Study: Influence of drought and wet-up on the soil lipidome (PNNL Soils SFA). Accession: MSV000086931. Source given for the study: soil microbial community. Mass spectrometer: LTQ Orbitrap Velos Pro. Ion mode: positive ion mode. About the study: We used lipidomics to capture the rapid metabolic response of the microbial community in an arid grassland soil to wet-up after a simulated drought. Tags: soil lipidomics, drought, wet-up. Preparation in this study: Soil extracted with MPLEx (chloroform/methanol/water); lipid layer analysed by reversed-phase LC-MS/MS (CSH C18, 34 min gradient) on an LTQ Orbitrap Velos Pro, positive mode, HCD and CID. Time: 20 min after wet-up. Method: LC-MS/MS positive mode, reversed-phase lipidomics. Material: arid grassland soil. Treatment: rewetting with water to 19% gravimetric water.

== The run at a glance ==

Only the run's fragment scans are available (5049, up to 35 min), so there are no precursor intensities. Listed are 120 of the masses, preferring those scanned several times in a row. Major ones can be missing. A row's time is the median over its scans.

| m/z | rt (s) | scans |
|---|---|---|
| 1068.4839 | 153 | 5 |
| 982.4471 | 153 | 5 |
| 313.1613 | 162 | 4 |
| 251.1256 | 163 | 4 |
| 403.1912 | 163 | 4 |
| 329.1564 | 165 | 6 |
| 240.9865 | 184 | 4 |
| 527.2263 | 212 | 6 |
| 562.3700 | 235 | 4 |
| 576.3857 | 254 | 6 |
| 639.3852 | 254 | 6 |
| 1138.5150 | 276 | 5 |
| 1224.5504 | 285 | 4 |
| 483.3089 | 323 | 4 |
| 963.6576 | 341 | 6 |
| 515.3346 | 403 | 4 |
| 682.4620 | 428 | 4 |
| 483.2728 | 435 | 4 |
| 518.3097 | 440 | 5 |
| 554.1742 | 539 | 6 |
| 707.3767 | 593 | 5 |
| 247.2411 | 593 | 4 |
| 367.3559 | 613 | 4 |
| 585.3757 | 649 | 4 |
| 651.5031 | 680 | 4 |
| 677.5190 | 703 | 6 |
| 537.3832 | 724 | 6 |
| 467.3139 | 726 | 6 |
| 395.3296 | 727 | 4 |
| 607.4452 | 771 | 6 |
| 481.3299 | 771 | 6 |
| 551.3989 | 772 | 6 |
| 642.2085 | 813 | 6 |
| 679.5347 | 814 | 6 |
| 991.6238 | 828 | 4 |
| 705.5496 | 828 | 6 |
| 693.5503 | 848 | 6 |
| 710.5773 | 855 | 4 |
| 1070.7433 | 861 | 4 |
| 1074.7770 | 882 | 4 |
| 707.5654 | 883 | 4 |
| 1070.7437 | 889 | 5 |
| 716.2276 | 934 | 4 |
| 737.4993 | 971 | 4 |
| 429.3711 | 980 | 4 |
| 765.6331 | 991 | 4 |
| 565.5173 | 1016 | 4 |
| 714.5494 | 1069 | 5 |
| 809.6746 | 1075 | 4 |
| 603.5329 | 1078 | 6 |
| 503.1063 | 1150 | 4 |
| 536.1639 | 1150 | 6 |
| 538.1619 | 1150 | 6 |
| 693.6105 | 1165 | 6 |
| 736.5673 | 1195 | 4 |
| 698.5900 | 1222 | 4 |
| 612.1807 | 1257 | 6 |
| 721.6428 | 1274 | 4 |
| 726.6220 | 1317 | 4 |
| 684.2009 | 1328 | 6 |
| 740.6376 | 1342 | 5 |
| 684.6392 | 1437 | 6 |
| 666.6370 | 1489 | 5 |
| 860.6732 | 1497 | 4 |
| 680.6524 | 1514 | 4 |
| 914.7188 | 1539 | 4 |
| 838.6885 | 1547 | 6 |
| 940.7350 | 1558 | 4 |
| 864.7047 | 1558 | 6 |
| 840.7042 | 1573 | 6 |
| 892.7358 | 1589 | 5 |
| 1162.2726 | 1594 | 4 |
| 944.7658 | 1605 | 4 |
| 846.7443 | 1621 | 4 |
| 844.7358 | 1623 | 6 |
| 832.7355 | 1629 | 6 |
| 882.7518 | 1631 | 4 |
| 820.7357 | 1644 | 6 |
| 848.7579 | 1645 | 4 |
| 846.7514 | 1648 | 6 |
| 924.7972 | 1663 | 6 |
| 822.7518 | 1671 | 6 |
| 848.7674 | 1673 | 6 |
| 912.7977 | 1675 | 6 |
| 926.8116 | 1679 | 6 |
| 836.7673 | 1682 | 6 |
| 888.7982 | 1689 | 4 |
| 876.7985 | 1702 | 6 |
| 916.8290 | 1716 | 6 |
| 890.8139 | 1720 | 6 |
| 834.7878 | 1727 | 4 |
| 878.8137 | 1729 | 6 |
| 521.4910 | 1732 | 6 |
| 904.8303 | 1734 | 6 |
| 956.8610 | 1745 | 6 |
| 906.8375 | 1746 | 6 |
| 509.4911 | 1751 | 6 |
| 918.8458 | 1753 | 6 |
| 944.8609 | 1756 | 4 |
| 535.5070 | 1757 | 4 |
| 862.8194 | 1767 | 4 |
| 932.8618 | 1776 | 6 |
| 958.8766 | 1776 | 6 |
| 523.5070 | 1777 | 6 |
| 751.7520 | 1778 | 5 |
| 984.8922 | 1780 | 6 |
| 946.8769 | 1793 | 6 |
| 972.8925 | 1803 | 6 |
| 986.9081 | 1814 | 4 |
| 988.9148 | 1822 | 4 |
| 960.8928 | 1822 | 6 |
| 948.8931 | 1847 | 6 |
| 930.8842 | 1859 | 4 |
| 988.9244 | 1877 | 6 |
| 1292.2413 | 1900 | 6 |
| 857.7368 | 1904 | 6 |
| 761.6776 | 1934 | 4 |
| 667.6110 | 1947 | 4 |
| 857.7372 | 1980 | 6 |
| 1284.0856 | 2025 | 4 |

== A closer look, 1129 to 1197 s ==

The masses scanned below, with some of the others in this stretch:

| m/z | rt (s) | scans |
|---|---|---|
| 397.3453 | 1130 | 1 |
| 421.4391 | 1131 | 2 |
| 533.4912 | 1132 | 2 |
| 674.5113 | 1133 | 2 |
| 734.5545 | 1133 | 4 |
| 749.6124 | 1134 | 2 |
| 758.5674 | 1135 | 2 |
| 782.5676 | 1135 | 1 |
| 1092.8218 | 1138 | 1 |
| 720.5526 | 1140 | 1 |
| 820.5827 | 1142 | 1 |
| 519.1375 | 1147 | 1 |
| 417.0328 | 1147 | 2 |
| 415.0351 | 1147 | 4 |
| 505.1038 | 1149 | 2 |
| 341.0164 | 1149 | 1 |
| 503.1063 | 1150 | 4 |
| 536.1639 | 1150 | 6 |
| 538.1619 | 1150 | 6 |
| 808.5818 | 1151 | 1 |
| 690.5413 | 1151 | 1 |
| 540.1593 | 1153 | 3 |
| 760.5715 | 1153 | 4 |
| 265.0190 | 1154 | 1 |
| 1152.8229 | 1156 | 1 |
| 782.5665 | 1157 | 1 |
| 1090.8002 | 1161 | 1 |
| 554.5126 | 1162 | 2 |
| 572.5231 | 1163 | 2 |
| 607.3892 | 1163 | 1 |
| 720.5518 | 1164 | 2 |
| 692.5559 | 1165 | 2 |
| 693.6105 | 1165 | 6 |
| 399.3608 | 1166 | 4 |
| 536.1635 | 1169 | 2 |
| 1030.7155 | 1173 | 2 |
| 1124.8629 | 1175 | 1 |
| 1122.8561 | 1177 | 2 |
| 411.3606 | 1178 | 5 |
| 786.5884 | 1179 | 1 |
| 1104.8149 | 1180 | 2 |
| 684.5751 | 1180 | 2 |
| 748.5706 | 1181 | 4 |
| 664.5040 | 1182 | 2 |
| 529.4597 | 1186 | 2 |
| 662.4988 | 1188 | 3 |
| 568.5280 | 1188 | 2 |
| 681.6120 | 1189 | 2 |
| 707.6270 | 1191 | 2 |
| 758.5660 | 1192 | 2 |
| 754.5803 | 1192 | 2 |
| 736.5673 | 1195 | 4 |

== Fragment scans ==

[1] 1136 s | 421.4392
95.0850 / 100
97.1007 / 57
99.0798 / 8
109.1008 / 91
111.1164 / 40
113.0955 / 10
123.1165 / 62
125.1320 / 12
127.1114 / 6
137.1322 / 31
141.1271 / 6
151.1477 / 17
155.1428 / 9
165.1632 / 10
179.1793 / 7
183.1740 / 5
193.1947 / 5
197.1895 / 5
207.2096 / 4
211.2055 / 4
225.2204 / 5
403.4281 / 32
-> C29H57O+; most likely C29H56O as [M+H]+. No structure assigned.
Chance of each structure for C29H56O [M+H]+: 0.18 nonacos-10-en-2-one, CCCCCCCCCCCCCCCCCCC=CCCCCCCCC(C)=O; 0.82 none of these
Peak assignments: 95.0850 C7H11+; 97.1007 C7H13+; 99.0798 C6H11O+; 109.1008 C8H13+; 111.1164 C8H15+; 113.0955 C7H13O+; 123.1165 C9H15+; 125.1320 C9H17+; 127.1114 C8H15O+; 137.1322 C10H17+; 141.1271 C9H17O+; 151.1477 C11H19+; 155.1428 C10H19O+; 165.1632 C12H21+; 179.1793 C13H23+; 183.1740 C12H23O+; 193.1947 C14H25+; 197.1895 C13H25O+; 207.2096 C15H27+; 211.2055 C14H27O+; 225.2204 C15H29O+; 403.4281 C29H55+ (H2O lost)

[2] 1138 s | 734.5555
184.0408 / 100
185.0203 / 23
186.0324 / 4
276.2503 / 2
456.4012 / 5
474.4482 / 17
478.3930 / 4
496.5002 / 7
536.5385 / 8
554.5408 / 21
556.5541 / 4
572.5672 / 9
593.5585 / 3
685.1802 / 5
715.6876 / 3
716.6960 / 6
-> Tentative composition C43H76NO8+. A better scan would help confirm this.

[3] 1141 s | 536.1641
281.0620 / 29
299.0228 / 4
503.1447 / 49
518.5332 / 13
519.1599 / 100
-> Reads as siloxane background ion. A better scan would help confirm this.

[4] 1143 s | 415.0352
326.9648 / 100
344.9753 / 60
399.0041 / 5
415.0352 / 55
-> Reads as inorganic or metal-containing ion.

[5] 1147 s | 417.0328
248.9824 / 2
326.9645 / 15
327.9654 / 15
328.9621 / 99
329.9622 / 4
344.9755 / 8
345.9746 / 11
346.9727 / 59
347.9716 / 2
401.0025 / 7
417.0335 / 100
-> Reads as inorganic or metal-containing ion.

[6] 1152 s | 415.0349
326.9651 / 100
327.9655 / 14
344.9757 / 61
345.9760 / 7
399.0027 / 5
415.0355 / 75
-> Reads as inorganic or metal-containing ion.

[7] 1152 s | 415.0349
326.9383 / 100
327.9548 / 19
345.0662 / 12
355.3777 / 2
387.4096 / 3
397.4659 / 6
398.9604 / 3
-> Reads as inorganic or metal-containing ion. A better scan would help confirm this.

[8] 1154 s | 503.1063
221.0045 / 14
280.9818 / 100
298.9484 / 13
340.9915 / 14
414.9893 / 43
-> Reads as siloxane background ion. A better scan would help confirm this.

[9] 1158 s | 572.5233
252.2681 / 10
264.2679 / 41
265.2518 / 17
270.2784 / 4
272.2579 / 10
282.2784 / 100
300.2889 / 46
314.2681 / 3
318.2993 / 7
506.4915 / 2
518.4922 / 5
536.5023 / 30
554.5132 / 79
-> A weak lead: Cer 34:0;O4, C34H69NO5, [M+H]+.
Peak assignments: 252.2681 C17H34N+; 264.2679 C18H34N+; 265.2518 C18H33O+; 272.2579 C16H34NO2+; 282.2784 C18H36NO+; 300.2889 C18H38NO2+; 318.2993 C18H40NO3+; 518.4922 C34H64NO2+ (3 H2O lost); 536.5023 C34H66NO3+ (2 H2O lost); 554.5132 C34H68NO4+ (H2O lost)

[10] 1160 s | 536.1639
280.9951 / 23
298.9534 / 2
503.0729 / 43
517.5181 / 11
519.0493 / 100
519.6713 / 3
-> Reads as siloxane background ion. A better scan would help confirm this.

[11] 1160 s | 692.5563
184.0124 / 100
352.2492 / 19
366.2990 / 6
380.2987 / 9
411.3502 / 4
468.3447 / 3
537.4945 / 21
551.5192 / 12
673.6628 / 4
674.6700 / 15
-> A weak lead: PE O-33:0, C38H78NO7P, [M+H]+. A better scan would help confirm this.
Peak assignments: 366.2990 C22H40NO3+

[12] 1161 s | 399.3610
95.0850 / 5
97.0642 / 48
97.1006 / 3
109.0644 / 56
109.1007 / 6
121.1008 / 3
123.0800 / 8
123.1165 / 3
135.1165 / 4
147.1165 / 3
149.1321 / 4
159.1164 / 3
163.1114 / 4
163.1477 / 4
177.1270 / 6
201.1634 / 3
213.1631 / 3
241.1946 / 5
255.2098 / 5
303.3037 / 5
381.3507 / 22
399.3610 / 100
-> [M+H]+ of C28H46O; best candidate, uncertain: campest-4-en-3-one, CC(C)C(C)CCC(C)C1CCC2C3CCC4=CC(=O)CCC4(C)C3CCC12C.
Chance of each structure for C28H46O [M+H]+: 0.68 campest-4-en-3-one, CC(C)C(C)CCC(C)C1CCC2C3CCC4=CC(=O)CCC4(C)C3CCC12C; 0.03 CCC(C)CCCC(C)C1CCC2C3CCC4=CC(=O)CCC4(C)C3CCC12C; 0.29 none of these
Peak assignments: 95.0850 C7H11+; 97.0642 C6H9O+; 97.1006 C7H13+; 109.0644 C7H9O+; 109.1007 C8H13+; 121.1008 C9H13+; 123.0800 C8H11O+; 123.1165 C9H15+; 135.1165 C10H15+; 147.1165 C11H15+; 149.1321 C11H17+; 159.1164 C12H15+; 163.1114 C11H15O+; 163.1477 C12H19+; 177.1270 C12H17O+; 201.1634 C15H21+; 213.1631 C16H21+; 241.1946 C18H25+; 255.2098 C19H27+; 303.3037 C22H39+ (C6H8O lost); 381.3507 C28H45+ (H2O lost); 399.3610 precursor

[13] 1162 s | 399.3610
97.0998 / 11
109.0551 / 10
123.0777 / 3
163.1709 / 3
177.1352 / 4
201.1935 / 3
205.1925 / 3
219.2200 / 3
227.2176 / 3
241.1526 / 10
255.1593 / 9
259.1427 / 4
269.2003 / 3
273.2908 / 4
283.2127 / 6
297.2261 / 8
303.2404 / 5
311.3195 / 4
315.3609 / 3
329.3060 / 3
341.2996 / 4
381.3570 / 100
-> Tentative composition C28H47O+. Some main peaks are unassigned, so the spectrum may be mixed.

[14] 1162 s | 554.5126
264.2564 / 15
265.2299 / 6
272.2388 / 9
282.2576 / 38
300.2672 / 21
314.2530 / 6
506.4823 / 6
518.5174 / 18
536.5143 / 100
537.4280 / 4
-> Elutes with scan 9, and the two masses fit one molecule, C34H69NO5, as [M+H]+ there and [M+H-H2O]+ here. The ion is then C34H68NO4+.

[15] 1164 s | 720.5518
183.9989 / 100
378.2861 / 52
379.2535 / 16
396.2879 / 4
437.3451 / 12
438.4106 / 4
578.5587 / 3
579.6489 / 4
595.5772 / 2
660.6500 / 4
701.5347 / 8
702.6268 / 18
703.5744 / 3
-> Tentative composition C39H79NO8P+.

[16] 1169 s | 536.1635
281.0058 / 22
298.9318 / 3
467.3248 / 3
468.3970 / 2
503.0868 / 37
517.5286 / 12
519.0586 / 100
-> Reads as siloxane background ion. A better scan would help confirm this.

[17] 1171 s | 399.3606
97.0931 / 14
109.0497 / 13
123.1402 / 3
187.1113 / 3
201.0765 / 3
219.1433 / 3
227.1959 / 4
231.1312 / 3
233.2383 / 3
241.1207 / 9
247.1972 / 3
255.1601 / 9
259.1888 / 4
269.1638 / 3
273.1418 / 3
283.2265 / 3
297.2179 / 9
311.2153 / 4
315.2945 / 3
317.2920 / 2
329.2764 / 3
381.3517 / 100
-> C28H47O+; most likely C28H46O as [M+H]+. No structure assigned.
Chance of each structure for C28H46O [M+H]+: 0.25 episterol, C=C(CCC(C)C1CCC2C3=CCC4CC(O)CCC4(C)C3CCC21C)C(C)C; 0.14 fecosterol, C=C(CCC(C)C1CCC2C3=C(CCC21C)C1(C)CCC(O)CC1CC3)C(C)C; 0.09 4alpha-methylzymosterol, CC(C)=CCCC(C)C1CCC2C3=C(CCC21C)C1(C)CCC(O)C(C)C1CC3; 0.07 ergosta-5,7-dien-3betabeta-ol, CC(C)C(C)CCC(C)C1CCC2C3=CC=C4CC(O)CCC4(C)C3CCC21C; 0.04 CC(=CCC(C)C1CCC2C3=C(CCC21C)C1(C)CCC(O)CC1CC3)C(C)C; 0.41 none of these
Peak assignments: 381.3517 C28H45+ (H2O lost)

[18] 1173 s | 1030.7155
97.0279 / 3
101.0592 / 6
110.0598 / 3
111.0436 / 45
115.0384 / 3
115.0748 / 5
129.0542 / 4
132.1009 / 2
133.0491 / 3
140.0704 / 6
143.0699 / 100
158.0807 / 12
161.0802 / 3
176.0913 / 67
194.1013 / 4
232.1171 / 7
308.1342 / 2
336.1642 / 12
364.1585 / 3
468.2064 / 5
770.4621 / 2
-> Small ions: 158.0807 C7H12NO3+, 143.0699 C7H11O3+, 140.0704 C7H10NO2+, 111.0436 C6H7O2+, 101.0592 C5H9O2+.

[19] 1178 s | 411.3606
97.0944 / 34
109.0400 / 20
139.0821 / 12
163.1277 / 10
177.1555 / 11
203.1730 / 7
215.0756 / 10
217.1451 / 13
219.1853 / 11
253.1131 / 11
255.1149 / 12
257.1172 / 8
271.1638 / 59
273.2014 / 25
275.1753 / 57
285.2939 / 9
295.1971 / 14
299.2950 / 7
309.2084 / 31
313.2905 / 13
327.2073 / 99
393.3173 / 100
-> The ion is C29H47O+. A better scan would help confirm this. Some main peaks are unassigned, so the spectrum may be mixed.

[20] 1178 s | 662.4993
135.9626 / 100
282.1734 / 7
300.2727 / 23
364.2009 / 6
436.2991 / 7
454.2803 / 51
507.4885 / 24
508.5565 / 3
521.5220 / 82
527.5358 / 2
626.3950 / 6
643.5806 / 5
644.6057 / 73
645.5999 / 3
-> Reads as inorganic or metal-containing ion. A better scan would help confirm this.

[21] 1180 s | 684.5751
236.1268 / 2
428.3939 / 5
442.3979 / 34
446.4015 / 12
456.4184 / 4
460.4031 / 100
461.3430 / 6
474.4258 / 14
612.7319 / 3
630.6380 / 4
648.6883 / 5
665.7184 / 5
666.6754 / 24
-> The ion is C40H78NO7+. A better scan would help confirm this.

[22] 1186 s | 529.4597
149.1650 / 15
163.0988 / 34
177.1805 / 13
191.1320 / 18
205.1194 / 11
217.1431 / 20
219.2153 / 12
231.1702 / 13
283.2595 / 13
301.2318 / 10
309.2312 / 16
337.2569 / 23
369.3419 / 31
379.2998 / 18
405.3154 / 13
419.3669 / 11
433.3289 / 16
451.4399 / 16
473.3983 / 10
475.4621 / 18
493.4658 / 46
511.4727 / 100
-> The ion is C35H61O3+. A better scan would help confirm this. Some main peaks are unassigned, so the spectrum may be mixed.

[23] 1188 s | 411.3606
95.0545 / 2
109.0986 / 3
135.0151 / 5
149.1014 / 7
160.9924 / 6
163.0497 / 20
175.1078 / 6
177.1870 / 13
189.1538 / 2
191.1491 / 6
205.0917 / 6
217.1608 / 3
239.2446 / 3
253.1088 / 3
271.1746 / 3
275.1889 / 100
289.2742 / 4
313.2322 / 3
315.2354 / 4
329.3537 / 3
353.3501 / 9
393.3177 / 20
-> The ion is C29H47O+. A better scan would help confirm this. Some main peaks are unassigned, so the spectrum may be mixed.

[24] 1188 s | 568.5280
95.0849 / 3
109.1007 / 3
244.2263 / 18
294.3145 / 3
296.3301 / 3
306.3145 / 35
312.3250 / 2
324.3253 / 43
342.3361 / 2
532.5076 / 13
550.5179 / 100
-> A weak lead: Cer 35:1;O3, C35H69NO4, [M+H]+.
Peak assignments: 244.2263 C14H30NO2+; 306.3145 C21H40N+; 324.3253 C21H42NO+; 532.5076 C35H66NO2+ (2 H2O lost); 550.5179 C35H68NO3+ (H2O lost)

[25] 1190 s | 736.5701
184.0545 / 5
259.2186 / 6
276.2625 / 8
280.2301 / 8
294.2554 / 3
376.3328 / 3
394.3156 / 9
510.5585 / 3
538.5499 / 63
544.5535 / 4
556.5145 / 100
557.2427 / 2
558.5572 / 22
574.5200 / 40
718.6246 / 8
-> The ion is C43H78NO8+. A better scan would help confirm this.

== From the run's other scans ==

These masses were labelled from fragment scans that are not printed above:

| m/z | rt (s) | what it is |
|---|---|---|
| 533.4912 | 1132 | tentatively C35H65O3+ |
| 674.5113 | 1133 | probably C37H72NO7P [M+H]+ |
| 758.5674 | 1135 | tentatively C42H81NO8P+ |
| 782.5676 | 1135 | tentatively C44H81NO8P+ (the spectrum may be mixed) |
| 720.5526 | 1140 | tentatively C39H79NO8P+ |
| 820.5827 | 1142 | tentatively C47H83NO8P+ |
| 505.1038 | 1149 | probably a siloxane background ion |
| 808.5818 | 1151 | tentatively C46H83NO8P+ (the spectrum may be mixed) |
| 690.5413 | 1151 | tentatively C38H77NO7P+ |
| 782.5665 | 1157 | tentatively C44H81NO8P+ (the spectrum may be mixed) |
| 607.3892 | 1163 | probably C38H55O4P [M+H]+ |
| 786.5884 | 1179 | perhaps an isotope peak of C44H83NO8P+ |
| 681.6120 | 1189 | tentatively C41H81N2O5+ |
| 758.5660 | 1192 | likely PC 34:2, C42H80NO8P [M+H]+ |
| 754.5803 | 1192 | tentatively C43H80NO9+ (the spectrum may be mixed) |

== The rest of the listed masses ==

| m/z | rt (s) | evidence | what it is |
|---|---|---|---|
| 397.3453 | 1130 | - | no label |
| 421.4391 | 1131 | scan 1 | probably C29H56O [M+H]+ |
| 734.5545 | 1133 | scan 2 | tentatively C43H76NO8+ |
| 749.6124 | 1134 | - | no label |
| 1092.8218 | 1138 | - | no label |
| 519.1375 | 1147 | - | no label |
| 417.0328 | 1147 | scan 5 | probably an inorganic or metal-containing ion |
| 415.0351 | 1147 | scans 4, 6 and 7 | probably an inorganic or metal-containing ion |
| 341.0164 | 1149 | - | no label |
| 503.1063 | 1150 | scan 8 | probably a siloxane background ion |
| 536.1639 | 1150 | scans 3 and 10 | probably a siloxane background ion |
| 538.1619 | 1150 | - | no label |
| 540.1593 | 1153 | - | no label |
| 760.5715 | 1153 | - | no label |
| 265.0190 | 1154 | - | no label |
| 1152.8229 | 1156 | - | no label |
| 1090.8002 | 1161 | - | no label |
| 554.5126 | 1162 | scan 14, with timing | probably [M+H-H2O]+ of the molecule that gives 572.5231 (tentatively Cer 34:0;O4) |
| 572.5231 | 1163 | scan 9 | tentatively Cer 34:0;O4, C34H69NO5 [M+H]+ |
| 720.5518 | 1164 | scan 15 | tentatively C39H79NO8P+ |
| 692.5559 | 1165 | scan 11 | tentatively PE O-33:0, C38H78NO7P [M+H]+ |
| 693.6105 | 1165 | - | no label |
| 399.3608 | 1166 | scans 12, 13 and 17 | tentatively campest-4-en-3-one, C28H46O [M+H]+ |
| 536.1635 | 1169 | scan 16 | probably a siloxane background ion |
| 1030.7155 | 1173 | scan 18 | no label |
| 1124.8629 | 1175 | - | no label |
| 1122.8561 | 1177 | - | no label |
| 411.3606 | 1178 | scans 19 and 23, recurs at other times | probably C29H47O+ (the spectrum may be mixed) (perhaps background, or a peak's tail) |
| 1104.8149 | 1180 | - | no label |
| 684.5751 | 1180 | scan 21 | probably C40H78NO7+ |
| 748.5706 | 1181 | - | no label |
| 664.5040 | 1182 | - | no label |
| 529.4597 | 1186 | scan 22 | probably C35H61O3+ (the spectrum may be mixed) |
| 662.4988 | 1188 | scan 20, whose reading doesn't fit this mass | no label |
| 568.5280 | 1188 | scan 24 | tentatively Cer 35:1;O3, C35H69NO4 [M+H]+ |
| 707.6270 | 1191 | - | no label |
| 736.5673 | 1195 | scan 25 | probably C43H78NO8+ |

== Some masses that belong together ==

- At 1163 s, 2 masses probably come from one molecule, tentatively Cer 34:0;O4 (C34H69NO5): 572.5231 [M+H]+ and 554.5126 [M+H-H2O]+.